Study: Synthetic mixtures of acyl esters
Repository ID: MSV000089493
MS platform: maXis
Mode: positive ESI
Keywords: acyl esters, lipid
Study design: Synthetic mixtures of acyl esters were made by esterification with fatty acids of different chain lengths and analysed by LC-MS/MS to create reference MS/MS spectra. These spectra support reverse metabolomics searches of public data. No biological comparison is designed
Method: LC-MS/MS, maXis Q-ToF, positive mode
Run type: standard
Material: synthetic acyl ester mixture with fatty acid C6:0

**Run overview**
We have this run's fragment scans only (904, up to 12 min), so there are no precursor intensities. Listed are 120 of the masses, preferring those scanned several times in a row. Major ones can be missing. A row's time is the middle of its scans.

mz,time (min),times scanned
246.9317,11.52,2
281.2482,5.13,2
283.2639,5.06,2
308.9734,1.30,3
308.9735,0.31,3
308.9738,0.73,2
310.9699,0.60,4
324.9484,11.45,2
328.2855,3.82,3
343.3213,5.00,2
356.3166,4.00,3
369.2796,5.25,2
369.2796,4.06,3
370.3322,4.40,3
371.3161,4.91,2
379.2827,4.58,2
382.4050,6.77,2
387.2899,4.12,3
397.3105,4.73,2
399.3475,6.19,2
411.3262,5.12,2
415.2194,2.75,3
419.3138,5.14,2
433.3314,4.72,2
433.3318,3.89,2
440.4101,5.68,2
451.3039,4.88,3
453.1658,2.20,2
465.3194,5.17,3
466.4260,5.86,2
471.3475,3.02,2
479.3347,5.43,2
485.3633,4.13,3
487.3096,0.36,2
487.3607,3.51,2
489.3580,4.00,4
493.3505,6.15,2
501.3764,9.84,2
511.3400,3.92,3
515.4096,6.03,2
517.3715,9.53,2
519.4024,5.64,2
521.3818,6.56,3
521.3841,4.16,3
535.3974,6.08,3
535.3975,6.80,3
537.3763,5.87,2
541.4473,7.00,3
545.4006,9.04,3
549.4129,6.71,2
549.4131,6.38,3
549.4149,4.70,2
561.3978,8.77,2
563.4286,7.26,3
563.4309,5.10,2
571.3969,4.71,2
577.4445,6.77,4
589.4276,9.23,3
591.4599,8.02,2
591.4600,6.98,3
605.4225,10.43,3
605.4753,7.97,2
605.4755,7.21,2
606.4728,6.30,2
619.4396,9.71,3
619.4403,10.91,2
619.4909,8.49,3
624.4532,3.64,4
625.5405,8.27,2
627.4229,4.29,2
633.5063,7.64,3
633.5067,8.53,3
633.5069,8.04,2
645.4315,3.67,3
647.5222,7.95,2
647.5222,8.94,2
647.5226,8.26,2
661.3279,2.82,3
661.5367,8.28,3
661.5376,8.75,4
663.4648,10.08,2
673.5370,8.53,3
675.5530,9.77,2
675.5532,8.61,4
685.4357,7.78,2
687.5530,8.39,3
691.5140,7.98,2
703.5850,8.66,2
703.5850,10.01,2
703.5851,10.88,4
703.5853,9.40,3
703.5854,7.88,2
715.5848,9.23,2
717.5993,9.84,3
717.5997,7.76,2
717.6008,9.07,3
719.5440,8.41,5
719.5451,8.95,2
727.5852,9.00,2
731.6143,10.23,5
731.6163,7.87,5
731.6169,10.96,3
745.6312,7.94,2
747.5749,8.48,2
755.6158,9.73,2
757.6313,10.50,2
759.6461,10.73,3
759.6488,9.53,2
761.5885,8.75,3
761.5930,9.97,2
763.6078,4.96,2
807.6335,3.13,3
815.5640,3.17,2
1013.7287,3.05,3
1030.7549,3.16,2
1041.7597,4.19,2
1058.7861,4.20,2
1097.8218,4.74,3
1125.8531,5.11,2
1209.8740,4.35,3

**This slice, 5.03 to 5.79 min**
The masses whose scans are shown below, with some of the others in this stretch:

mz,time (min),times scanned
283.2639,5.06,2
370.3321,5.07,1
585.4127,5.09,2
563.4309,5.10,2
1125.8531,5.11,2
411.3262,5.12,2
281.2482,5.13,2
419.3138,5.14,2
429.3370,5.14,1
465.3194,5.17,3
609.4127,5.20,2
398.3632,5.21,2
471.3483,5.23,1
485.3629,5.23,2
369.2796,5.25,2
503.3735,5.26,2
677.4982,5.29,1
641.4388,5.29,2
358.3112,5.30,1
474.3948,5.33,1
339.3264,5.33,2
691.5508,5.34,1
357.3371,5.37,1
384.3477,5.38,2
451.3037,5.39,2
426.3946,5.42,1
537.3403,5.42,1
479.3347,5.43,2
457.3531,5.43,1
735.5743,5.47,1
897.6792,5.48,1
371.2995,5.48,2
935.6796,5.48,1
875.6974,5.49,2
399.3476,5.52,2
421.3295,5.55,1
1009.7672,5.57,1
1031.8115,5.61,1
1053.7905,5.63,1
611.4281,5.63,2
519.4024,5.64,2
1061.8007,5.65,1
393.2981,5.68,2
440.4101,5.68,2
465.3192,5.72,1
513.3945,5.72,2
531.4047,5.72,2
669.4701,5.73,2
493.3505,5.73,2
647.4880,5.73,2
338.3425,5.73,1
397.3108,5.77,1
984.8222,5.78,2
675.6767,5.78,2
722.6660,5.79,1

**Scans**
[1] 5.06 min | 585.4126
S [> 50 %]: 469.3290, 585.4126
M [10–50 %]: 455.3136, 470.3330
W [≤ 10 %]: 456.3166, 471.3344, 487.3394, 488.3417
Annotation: Ion C34H58NaO6+, likely [M+Na]+ of C34H58O6; structure open. Estimated probability 0.94.
Peaks:
- m/z 585.4126 C34H58NaO6+ (precursor)
- m/z 469.3290 C28H46NaO4+ (loss of C6H12O2)
- m/z 455.3136 C27H44NaO4+ (loss of C7H14O2)
Ranked candidates for C34H58O6 [M+Na]+:
- 0.36 CCC(C)(C)C(=O)OC1CCC2(C)C(C1)CC(O)C1C2CC(O)C2(C)C(C(C)CCC(=O)OC(C)(C)C)CCC12
- 0.05 CCOC(C)OC(=O)CCC(C)C1CCC2C3C(O)CC4CC(OC(=O)C(C)(C)CC)CCC4(C)C3CCC12C
- 0.03 CCOC(C)OC(=O)CCC(C)C1CCC2C3CCC4CC(OC(=O)C(C)(C)CC)CCC4(C)C3CC(O)C12C
- 0.56 something else

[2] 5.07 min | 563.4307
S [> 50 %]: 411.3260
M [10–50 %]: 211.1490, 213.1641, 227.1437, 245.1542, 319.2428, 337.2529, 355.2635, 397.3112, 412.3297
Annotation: Comes out with scan 1, and the two masses fit one molecule, C34H58O6, as [M+Na]+ there and [M+H]+ here. So this ion is probably C34H59O6+.

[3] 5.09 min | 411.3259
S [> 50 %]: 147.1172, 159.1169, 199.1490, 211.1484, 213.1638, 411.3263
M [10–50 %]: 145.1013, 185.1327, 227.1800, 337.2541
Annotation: The ion is C28H43O2+. This ion alone may not settle the call. Estimated probability 0.96.
Peaks:
- m/z 411.3263 C28H43O2+ (precursor)
- m/z 227.1800 C17H23+ (loss of C11H20O2)
- m/z 213.1638 C16H21+ (loss of C12H22O2)
- m/z 211.1484 C16H19+
- m/z 185.1327 C14H17+
- m/z 159.1169 C12H15+
- m/z 147.1172 C11H15+
- m/z 145.1013 C11H13+

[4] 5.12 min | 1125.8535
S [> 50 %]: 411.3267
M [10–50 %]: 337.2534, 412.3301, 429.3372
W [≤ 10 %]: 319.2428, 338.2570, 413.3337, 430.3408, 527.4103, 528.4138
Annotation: Ion C68H117O12+, likely [2M+H]+ of C34H58O6; structure open. This ion alone may not settle the call. Estimated probability 0.89.
Peaks:
- m/z 429.3372 C28H45O3+
- m/z 411.3267 C28H43O2+
- m/z 337.2534 C24H33O+

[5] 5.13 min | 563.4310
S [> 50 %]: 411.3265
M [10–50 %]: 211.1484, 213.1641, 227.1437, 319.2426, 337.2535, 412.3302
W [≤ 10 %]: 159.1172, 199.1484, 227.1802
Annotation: Appears at about the same time as scan 1, and the two masses fit one molecule, C34H58O6, as [M+Na]+ there and [M+H]+ here. That would make the ion C34H59O6+.

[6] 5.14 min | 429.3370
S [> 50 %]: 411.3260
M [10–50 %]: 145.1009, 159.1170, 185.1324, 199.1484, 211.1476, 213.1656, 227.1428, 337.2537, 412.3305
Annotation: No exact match. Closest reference: cholic acid, CC(CCC(=O)O)C1CCC2C3C(O)CC4CC(O)CCC4(C)C3CC(O)C12C ([M+H-2H2O]+ 373.2737), shifted by +56.0626 (+C4H8). That gives C28H45O3+. The formula is firmer than the structure.
Peaks:
- m/z 411.3260 C28H43O2+ (loss of H2O)
- m/z 227.1428 C16H19O+
- m/z 211.1476 C16H19+
- m/z 199.1484 C15H19+
- m/z 185.1324 C14H17+
- m/z 159.1170 C12H15+
- m/z 145.1009 C11H13+

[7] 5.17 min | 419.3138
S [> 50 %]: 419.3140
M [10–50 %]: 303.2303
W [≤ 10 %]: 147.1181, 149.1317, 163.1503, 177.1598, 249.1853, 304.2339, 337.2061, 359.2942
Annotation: Tentative composition C24H44NaO4+. Estimated probability 0.70.
Peaks:
- m/z 419.3140 C24H44NaO4+ (precursor)
- m/z 359.2942 C24H39O2+
- m/z 303.2303 C18H32NaO2+ (loss of C6H12O2)
- m/z 249.1853 C16H25O2+
- m/z 149.1317 C11H17+

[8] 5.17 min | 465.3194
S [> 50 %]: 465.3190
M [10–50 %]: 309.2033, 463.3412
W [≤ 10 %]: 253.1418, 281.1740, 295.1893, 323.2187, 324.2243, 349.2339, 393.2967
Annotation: Tentative composition C25H46NaO6+. Estimated probability 0.51.
Peaks:
- m/z 465.3190 C25H46NaO6+ (precursor)
- m/z 393.2967 C22H42NaO4+ (loss of C3H4O2)
- m/z 349.2339 C19H34NaO4+ (loss of C6H12O2)
- m/z 323.2187 C17H32NaO4+ (loss of C8H14O2)
- m/z 309.2033 C16H30NaO4+ (loss of C9H16O2)
- m/z 295.1893 C17H27O4+
- m/z 281.1740 C16H25O4+
- m/z 253.1418 C14H21O4+

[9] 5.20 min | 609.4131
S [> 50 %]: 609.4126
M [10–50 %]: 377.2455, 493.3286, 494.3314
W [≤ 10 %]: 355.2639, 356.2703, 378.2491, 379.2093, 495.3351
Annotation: Ion C36H58NaO6+, likely [M+Na]+ of C36H58O6; structure open. Estimated probability 0.77.
Peaks:
- m/z 609.4126 C36H58NaO6+ (precursor)
- m/z 493.3286 C30H46NaO4+ (loss of C6H12O2)
- m/z 377.2455 C24H34NaO2+

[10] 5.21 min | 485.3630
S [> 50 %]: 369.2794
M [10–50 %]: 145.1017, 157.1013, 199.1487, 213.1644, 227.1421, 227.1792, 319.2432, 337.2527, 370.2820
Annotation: Ion C31H49O4+, likely [M+H-2H2O]+ of C31H52O6; structure open. Estimated probability 0.72. Likely class: Steroids and steroid derivatives.
Peaks:
- m/z 369.2794 C25H37O2+ (loss of C6H12O2)
- m/z 337.2527 C24H33O+ (loss of C7H16O3)
- m/z 227.1792 C17H23+
- m/z 227.1421 C16H19O+
- m/z 213.1644 C16H21+
- m/z 199.1487 C15H19+
- m/z 157.1013 C12H13+
- m/z 145.1017 C11H13+

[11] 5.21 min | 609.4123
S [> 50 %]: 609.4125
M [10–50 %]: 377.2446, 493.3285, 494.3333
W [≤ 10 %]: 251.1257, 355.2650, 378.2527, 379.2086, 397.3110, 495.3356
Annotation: Ion C36H58NaO6+, likely [M+Na]+ of C36H58O6; structure open. Estimated probability 0.75.
Peaks:
- m/z 609.4125 C36H58NaO6+ (precursor)
- m/z 493.3285 C30H46NaO4+ (loss of C6H12O2)
- m/z 397.3110 C27H41O2+
- m/z 379.2086 C19H32NaO6+
- m/z 377.2446 C24H34NaO2+
- m/z 251.1257 C12H20NaO4+

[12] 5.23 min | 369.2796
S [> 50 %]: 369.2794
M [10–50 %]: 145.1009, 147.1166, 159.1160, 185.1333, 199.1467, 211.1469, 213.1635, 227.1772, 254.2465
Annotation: Small ions: 159.1160 C12H15+, 147.1166 C11H15+, 145.1009 C11H13+.

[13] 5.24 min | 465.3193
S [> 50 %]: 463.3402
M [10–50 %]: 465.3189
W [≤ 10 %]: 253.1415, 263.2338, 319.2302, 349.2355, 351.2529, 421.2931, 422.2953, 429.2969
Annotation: Tentative composition C25H46NaO6+. This scan alone may not settle the call. Much of the strong signal is not assigned to this ion.

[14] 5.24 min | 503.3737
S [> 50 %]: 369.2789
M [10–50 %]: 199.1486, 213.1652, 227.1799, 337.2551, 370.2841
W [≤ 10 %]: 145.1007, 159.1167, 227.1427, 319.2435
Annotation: Elutes with scan 10, and the two masses fit one molecule, C31H52O6, as [M+H-2H2O]+ there and [M+H-H2O]+ here. Tentatively CCC(C)(C)C(=O)OC1CCC2(C)C(C1)CC(O)C1C2CC(O)C2(C)C(C(C)CCC(=O)OC)CCC12 or a related isomer (C31H52O6, [M+H-H2O]+). Estimated probability 0.50.
Peaks:
- m/z 369.2789 C25H37O2+ (loss of C6H14O3)
- m/z 227.1799 C17H23+
- m/z 227.1427 C16H19O+
- m/z 199.1486 C15H19+
- m/z 159.1167 C12H15+
- m/z 145.1007 C11H13+
Ranked candidates for C31H52O6 [M+H-H2O]+:
- 0.30 CCC(C)(C)C(=O)OC1CCC2(C)C(C1)CC(O)C1C2CC(O)C2(C)C(C(C)CCC(=O)OC)CCC12
- 0.70 something else

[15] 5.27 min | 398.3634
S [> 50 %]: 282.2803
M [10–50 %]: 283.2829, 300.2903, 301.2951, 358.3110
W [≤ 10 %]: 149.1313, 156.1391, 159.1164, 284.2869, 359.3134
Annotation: Tentative composition C24H48NO3+.

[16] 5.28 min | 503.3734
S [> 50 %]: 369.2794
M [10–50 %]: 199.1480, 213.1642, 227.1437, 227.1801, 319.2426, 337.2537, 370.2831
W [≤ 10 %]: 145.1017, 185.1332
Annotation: Elutes with scan 10, and together they fit one molecule, C31H52O6, as [M+H-2H2O]+ there and [M+H-H2O]+ here. Tentatively CCC(C)(C)C(=O)OC1CCC2(C)C(C1)CC(O)C1C2CC(O)C2(C)C(C(C)CCC(=O)OC)CCC12 or a related isomer (C31H52O6, [M+H-H2O]+). Estimated probability 0.50.
Peaks:
- m/z 369.2794 C25H37O2+ (loss of C6H14O3)
- m/z 227.1437 C16H19O+
- m/z 213.1642 C16H21+
- m/z 199.1480 C15H19+
- m/z 145.1017 C11H13+
Ranked candidates for C31H52O6 [M+H-H2O]+:
- 0.30 CCC(C)(C)C(=O)OC1CCC2(C)C(C1)CC(O)C1C2CC(O)C2(C)C(C(C)CCC(=O)OC)CCC12
- 0.70 something else

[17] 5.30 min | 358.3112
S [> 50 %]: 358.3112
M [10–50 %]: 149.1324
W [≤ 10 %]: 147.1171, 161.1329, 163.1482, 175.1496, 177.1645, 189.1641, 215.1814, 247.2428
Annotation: The ion is C24H40NO+. Estimated probability 0.99.
Peaks:
- m/z 358.3112 C24H40NO+ (precursor)
- m/z 189.1641 C14H21+ (loss of C10H19NO)
- m/z 163.1482 C12H19+ (loss of C12H21NO)
- m/z 161.1329 C12H17+ (loss of C12H23NO)
- m/z 149.1324 C11H17+
- m/z 147.1171 C11H15+

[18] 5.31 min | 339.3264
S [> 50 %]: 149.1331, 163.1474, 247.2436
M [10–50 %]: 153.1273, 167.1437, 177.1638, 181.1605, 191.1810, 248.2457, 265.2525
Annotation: Ion C22H43O2+, likely [M+H]+ of C22H42O2; structure open. This scan alone may not settle the call. Estimated probability 0.70.
Peaks:
- m/z 265.2525 C18H33O+ (loss of C4H10O)
- m/z 177.1638 C13H21+
- m/z 167.1437 C11H19O+ (loss of C11H24O)
- m/z 163.1474 C12H19+
- m/z 153.1273 C10H17O+ (loss of C12H26O)
- m/z 149.1331 C11H17+

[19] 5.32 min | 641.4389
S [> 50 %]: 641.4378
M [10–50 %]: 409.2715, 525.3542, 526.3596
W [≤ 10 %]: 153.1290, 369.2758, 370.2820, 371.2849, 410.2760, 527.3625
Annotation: Ion C37H62NaO7+, likely [M+Na]+ of C37H62O7; structure open. Estimated probability 0.96.
Peaks:
- m/z 641.4378 C37H62NaO7+ (precursor)
- m/z 525.3542 C31H50NaO5+ (loss of C6H12O2)
- m/z 409.2715 C25H38NaO3+
- m/z 369.2758 C23H38NaO2+

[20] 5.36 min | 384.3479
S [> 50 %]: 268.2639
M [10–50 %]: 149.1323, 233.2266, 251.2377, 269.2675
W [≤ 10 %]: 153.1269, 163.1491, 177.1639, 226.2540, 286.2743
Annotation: Ion C23H46NO3+, likely [M+H]+ of C23H45NO3; structure open. Estimated probability 0.91.
Peaks:
- m/z 286.2743 C17H36NO2+ (loss of C6H10O)
- m/z 268.2639 C17H34NO+ (loss of C6H12O2)
- m/z 177.1639 C13H21+
- m/z 153.1269 C10H17O+
- m/z 149.1323 C11H17+

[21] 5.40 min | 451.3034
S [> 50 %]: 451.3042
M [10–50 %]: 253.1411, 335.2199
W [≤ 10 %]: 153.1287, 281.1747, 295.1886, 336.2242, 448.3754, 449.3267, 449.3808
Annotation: The ion is C24H44NaO6+. This scan alone may not settle the call. Estimated probability 0.97.
Peaks:
- m/z 451.3042 C24H44NaO6+ (precursor)
- m/z 335.2199 C18H32NaO4+ (loss of C6H12O2)
- m/z 281.1747 C16H25O4+
- m/z 253.1411 C12H22NaO4+ (loss of C12H22O2)
Ranked candidates for C24H44O6 [M+Na]+:
- 0.16 Triheptanoin, CCCCCCC(=O)OCC(COC(=O)CCCCCC)OC(=O)CCCCCC
- 0.84 something else

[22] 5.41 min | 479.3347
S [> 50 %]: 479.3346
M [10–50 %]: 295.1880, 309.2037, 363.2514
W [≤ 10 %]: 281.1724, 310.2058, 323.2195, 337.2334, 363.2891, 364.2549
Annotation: Tentative composition C26H48NaO6+. This scan alone may not settle the call. Estimated probability 0.73.
Peaks:
- m/z 479.3346 C26H48NaO6+ (precursor)
- m/z 363.2891 C23H39O3+
- m/z 363.2514 C20H36NaO4+ (loss of C6H12O2)
- m/z 337.2334 C18H34NaO4+ (loss of C8H14O2)
- m/z 323.2195 C17H32NaO4+ (loss of C9H16O2)
- m/z 309.2037 C16H30NaO4+ (loss of C10H18O2)
- m/z 295.1880 C15H28NaO4+ (loss of C11H20O2)
- m/z 281.1724 C14H26NaO4+ (loss of C12H22O2)
Ranked candidates for C26H48O6 [M+Na]+:
- 0.07 CCCCCCC(=O)OCC(C)(COC(=O)CCCCCC)COC(=O)CCCCCC
- 0.93 something else

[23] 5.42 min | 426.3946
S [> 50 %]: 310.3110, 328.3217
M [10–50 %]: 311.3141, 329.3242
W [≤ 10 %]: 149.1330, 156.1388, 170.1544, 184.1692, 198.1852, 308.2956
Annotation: The ion is C26H52NO3+. Estimated probability 0.91.
Peaks:
- m/z 328.3217 C20H42NO2+ (loss of C6H10O)
- m/z 310.3110 C20H40NO+ (loss of C6H12O2)
- m/z 308.2956 C20H38NO+ (loss of C6H14O2)
- m/z 184.1692 C11H22NO+
- m/z 170.1544 C10H20NO+
- m/z 156.1388 C9H18NO+

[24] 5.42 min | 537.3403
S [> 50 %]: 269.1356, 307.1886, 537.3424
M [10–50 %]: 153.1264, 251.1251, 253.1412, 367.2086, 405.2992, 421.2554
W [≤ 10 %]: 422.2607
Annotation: No confident match or formula.

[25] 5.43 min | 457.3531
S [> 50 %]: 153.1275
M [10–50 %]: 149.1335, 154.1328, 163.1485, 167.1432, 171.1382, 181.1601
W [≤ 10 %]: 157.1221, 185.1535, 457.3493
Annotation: The ion is C26H49O6+. Estimated probability 1.00.
Peaks:
- m/z 457.3493 C26H49O6+ (precursor)
- m/z 185.1535 C11H21O2+
- m/z 171.1382 C10H19O2+
- m/z 167.1432 C11H19O+
- m/z 163.1485 C12H19+
- m/z 157.1221 C9H17O2+
- m/z 153.1275 C10H17O+

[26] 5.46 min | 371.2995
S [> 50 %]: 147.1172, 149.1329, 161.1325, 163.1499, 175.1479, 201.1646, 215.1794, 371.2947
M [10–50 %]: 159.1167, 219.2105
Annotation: Small ions: 161.1325 C12H17+, 159.1167 C12H15+, 149.1329 C11H17+, 147.1172 C11H15+.

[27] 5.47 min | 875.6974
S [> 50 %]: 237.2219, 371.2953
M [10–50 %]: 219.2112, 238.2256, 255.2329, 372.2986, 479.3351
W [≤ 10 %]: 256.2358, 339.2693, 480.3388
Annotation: No annotation.

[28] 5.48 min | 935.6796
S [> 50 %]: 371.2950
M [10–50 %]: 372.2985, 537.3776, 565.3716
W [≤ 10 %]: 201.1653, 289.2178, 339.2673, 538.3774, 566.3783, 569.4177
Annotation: Ion C52H96NaO12+, likely [2M+Na]+ of C26H48O6; structure open. This ion alone may not settle the call. Estimated probability 0.92.
Peaks:
- m/z 569.4177 C34H58NaO5+
- m/z 371.2950 C25H39O2+
- m/z 339.2673 C24H35O+

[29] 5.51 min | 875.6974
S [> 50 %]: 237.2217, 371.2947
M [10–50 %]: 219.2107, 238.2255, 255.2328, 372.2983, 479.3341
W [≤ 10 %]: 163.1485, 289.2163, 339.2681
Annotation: Small ions: 163.1485 C12H19+.

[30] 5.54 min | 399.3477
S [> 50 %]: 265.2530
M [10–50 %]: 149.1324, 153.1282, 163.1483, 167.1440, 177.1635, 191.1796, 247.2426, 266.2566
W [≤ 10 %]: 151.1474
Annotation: Tentatively 6-hexanoyloxyoctadecanoic acid, CCCCCCCCCCCCC(CCCCC(=O)O)OC(=O)CCCCC or a related isomer (C24H46O4, [M+H]+). Estimated probability 0.52.
Peaks:
- m/z 265.2530 C18H33O+ (loss of C6H14O3)
- m/z 191.1796 C14H23+
- m/z 177.1635 C13H21+
- m/z 163.1483 C12H19+
- m/z 151.1474 C11H19+
- m/z 149.1324 C11H17+

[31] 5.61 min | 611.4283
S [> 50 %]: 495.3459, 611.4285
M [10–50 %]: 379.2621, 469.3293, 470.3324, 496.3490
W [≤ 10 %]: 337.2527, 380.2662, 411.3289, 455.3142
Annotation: Ion C36H60NaO6+, likely [M+Na]+ of C36H60O6; structure open. Estimated probability 0.89. Likely class: Steroids and steroid derivatives.
Peaks:
- m/z 495.3459 C30H48NaO4+ (loss of C6H12O2)
- m/z 380.2662 C24H37NaO2+•
- m/z 337.2527 C24H33O+

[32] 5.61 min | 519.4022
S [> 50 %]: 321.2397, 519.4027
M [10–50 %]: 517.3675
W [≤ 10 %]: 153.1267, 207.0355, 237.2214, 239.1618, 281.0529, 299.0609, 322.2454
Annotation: Tentative composition C32H55O5+. This scan alone may not settle the call.

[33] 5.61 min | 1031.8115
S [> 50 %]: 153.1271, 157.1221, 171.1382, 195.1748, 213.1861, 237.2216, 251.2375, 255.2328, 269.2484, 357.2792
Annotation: Small ions: 171.1382 C10H19O2+, 157.1221 C9H17O2+, 153.1271 C10H17O+.

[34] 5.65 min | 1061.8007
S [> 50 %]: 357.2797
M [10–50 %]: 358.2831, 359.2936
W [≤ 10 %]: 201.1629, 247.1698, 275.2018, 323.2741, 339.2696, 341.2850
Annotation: Tentative composition C66H109O10+. Estimated probability 0.61.
Peaks:
- m/z 359.2936 C24H39O2+
- m/z 357.2797 C24H37O2+

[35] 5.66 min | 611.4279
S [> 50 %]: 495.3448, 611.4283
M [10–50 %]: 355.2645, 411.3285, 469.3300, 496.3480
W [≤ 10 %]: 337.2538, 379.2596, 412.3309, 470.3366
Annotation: Ion C36H60NaO6+, likely [M+Na]+ of C36H60O6; structure open. Estimated probability 0.90. Likely class: Steroids and steroid derivatives.
Peaks:
- m/z 611.4283 C36H60NaO6+ (precursor)
- m/z 495.3448 C30H48NaO4+ (loss of C6H12O2)
- m/z 379.2596 C24H36NaO2+
Ranked candidates for C36H60O6 [M+Na]+:
- 0.10 CCC(C)(C)C(=O)OC1CCC2(C)C(C1)CC(O)C1C2CC(O)C2(C)C(C(C)CCC(=O)OC(C)(C)C3CC3)CCC12
- 0.90 something else

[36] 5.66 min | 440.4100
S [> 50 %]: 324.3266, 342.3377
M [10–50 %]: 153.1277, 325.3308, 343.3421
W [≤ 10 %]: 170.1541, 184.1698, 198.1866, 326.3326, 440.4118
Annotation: Ion C27H54NO3+, likely [M+H]+ of C27H53NO3; structure open. Estimated probability 0.80.
Peaks:
- m/z 440.4118 C27H54NO3+ (precursor)
- m/z 342.3377 C21H44NO2+ (loss of C6H10O)
- m/z 324.3266 C21H42NO+ (loss of C6H12O2)
- m/z 184.1698 C11H22NO+
- m/z 170.1541 C10H20NO+
- m/z 153.1277 C10H17O+

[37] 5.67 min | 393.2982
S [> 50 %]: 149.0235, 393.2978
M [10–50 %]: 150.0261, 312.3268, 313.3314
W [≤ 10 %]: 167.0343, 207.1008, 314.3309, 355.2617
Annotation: Tentative composition C22H42NaO4+. This scan alone may not settle the call.

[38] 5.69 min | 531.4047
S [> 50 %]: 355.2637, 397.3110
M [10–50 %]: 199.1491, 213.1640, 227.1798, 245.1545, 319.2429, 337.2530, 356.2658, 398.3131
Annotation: The ion is C33H55O5+. Estimated probability 0.98.
Peaks:
- m/z 397.3110 C27H41O2+ (loss of C6H14O3)
- m/z 355.2637 C24H35O2+ (loss of C9H20O3)
- m/z 227.1798 C17H23+
- m/z 213.1640 C16H21+

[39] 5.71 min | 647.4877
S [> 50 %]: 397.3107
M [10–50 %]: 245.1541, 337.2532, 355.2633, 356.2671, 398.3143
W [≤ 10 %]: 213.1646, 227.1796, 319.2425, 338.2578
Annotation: Ion C39H67O7+, likely [M+H]+ of C39H66O7; structure open. Estimated probability 0.71.
Peaks:
- m/z 397.3107 C27H41O2+
- m/z 355.2633 C24H35O2+
- m/z 337.2532 C24H33O+
- m/z 319.2425 C24H31+
- m/z 245.1541 C16H21O2+
- m/z 227.1796 C17H23+

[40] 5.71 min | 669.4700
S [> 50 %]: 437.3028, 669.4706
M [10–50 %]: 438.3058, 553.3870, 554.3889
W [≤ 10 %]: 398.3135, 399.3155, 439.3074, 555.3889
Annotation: Appears at about the same time as scan 39, and the two masses fit one molecule, C39H66O7, as [M+H]+ there and [M+Na]+ here. The ion is then C39H66NaO7+.
Peaks:
- m/z 669.4706 C39H66NaO7+ (precursor)
- m/z 553.3870 C33H54NaO5+ (loss of C6H12O2)
- m/z 437.3028 C27H42NaO3+

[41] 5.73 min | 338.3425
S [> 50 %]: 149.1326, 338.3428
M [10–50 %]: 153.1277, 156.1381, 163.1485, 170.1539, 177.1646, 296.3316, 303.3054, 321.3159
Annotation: Ion C22H44NO+, likely [M+H]+ of C22H43NO; structure open. Estimated probability 1.00.
Peaks:
- m/z 338.3428 C22H44NO+ (precursor)
- m/z 321.3159 C22H41O+ (loss of NH3)
- m/z 303.3054 C22H39+ (loss of H2O + NH3)
- m/z 296.3316 C20H42N+ (loss of C2H2O)
- m/z 170.1539 C10H20NO+ (loss of C12H24)
- m/z 163.1485 C12H19+
- m/z 156.1381 C9H18NO+ (loss of C13H26)
- m/z 153.1277 C10H17O+ (loss of C12H27N)
- m/z 149.1326 C11H17+

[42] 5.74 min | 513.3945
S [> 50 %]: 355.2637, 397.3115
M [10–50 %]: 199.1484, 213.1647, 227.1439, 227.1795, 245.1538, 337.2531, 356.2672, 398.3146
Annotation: Tentatively CCCCCCCCC(=O)OC1CCC2(C)C(C1)CC(O)C1C2CC(O)C2(C)C(C(C)CCC(=O)O)CCC12 or a related isomer (C33H56O6, [M+H-2H2O]+). Estimated probability 0.50. Likely class: Steroids and steroid derivatives.
Peaks:
- m/z 355.2637 C24H35O2+ (loss of C9H18O2)
- m/z 337.2531 C24H33O+ (loss of C9H20O3)
- m/z 245.1538 C16H21O2+
- m/z 227.1795 C17H23+
- m/z 199.1484 C15H19+
Ranked candidates for C33H56O6 [M+H-2H2O]+:
- 0.19 CCCCCCCCC(=O)OC1CCC2(C)C(C1)CC(O)C1C2CC(O)C2(C)C(C(C)CCC(=O)O)CCC12
- 0.03 CCC(C)C(=O)OC1CCC2(C)C(C1)CC(O)C1C2CC(O)C2(C)C(C(C)CCC(=O)OC(C)(C)C)CCC12
- 0.78 something else

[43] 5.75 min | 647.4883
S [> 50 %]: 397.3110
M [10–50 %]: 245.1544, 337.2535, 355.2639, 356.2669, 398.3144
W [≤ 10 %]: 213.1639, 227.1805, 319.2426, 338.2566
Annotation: Ion C39H67O7+, likely [M+H]+ of C39H66O7; structure open. Estimated probability 0.71.
Peaks:
- m/z 397.3110 C27H41O2+
- m/z 355.2639 C24H35O2+
- m/z 337.2535 C24H33O+
- m/z 319.2426 C24H31+
- m/z 213.1639 C16H21+

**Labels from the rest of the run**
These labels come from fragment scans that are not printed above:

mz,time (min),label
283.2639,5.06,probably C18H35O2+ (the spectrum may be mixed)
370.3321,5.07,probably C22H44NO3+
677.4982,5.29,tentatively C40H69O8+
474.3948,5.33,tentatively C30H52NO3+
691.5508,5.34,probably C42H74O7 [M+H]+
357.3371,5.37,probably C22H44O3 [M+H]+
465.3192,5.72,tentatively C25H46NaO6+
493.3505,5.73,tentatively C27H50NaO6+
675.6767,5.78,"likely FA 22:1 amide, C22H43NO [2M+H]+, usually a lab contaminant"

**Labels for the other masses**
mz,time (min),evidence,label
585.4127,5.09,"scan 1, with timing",probably [M+Na]+ of the molecule that gives 563.4309 (C34H58O6)
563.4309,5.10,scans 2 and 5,probably C34H58O6 [M+H]+ (the spectrum may be mixed)
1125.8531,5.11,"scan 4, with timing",probably [2M+H]+ of the molecule that gives 563.4309 (C34H58O6)
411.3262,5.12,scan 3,probably C28H43O2+
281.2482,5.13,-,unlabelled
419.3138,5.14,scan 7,tentatively C24H44NaO4+
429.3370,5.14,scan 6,C28H45O3+
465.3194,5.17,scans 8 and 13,tentatively C25H46NaO6+
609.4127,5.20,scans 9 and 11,probably C36H58O6 [M+Na]+
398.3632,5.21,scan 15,tentatively C24H48NO3+
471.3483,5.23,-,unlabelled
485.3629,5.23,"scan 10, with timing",probably [M+H-2H2O]+ of the molecule that gives 503.3735 (C31H52O6)
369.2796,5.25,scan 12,unlabelled
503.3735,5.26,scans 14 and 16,"tentatively CCC(C)(C)C(=O)OC1CCC2(C)C(C1)CC(O)C1C2CC(O)C2(C)C(C(C)CCC(=O)OC)CCC12 or an isomer, C31H52O6 [M+H-H2O]+"
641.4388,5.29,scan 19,probably C37H62O7 [M+Na]+
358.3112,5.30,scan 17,C24H40NO+
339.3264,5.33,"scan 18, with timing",probably [M+H-H2O]+ of the molecule that gives 357.3371 (C22H44O3)
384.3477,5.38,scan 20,probably C23H45NO3 [M+H]+
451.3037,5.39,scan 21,probably C24H44NaO6+
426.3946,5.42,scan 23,C26H52NO3+
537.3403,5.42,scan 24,unlabelled
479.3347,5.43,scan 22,tentatively C26H48NaO6+
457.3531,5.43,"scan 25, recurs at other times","C26H49O6+ (perhaps background, or a peak's tail)"
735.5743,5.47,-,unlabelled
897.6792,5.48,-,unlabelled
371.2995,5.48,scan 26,unlabelled
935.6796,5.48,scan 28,probably C26H48O6 [2M+Na]+
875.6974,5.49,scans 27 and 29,unlabelled
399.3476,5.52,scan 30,"tentatively 6-hexanoyloxyoctadecanoic acid or an isomer, C24H46O4 [M+H]+"
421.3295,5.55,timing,probably [M+Na]+ of the molecule that gives 399.3476 (tentatively 6-hexanoyloxyoctadecanoic acid or an isomer)
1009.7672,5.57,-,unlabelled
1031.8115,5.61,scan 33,unlabelled
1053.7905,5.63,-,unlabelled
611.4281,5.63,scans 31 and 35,probably C36H60O6 [M+Na]+
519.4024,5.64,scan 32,tentatively C32H55O5+
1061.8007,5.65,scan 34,tentatively C66H109O10+
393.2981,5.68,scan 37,tentatively C22H42NaO4+
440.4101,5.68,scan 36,probably C27H53NO3 [M+H]+
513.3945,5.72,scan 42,"tentatively CCCCCCCCC(=O)OC1CCC2(C)C(C1)CC(O)C1C2CC(O)C2(C)C(C(C)CCC(=O)O)CCC12 or an isomer, C33H56O6 [M+H-2H2O]+"
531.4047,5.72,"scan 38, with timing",probably [M+H-H2O]+ of the molecule that gives 513.3945 (C33H56O6)
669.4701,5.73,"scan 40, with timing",probably [M+Na]+ of the molecule that gives 647.4880 (C39H66O7)
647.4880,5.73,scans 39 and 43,probably C39H66O7 [M+H]+
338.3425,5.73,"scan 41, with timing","probably [M+H]+ of the molecule that gives 675.6767 (likely FA 22:1 amide), usually a lab contaminant"
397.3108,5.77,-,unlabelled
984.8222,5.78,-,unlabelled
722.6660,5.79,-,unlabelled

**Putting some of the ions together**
- At 5.10 min, 3 masses probably come from one molecule, C34H58O6: 563.4309 [M+H]+, 585.4127 [M+Na]+ and 1125.8531 [2M+H]+.
- At 5.26 min, 2 masses probably come from one molecule, tentatively CCC(C)(C)C(=O)OC1CCC2(C)C(C1)CC(O)C1C2CC(O)C2(C)C(C(C)CCC(=O)OC)CCC12 or an isomer (C31H52O6): 503.3735 [M+H-H2O]+ and 485.3629 [M+H-2H2O]+.
- At 5.37 min, 2 masses probably come from one molecule, C22H44O3: 357.3371 [M+H]+ and 339.3264 [M+H-H2O]+.
- At 5.52 min, 2 masses probably come from one molecule, tentatively 6-hexanoyloxyoctadecanoic acid or an isomer (C24H46O4): 399.3476 [M+H]+ and 421.3295 [M+Na]+.
- At 5.72 min, 2 masses probably come from one molecule, tentatively CCCCCCCCC(=O)OC1CCC2(C)C(C1)CC(O)C1C2CC(O)C2(C)C(C(C)CCC(=O)O)CCC12 or an isomer (C33H56O6): 513.3945 [M+H-2H2O]+ and 531.4047 [M+H-H2O]+.
- At 5.73 min, 2 masses probably come from one molecule, C39H66O7: 647.4880 [M+H]+ and 669.4701 [M+Na]+.
- At 5.78 min, 2 masses probably come from one molecule, likely FA 22:1 amide (C22H43NO), usually a lab contaminant: 675.6767 [2M+H]+ and 338.3425 [M+H]+.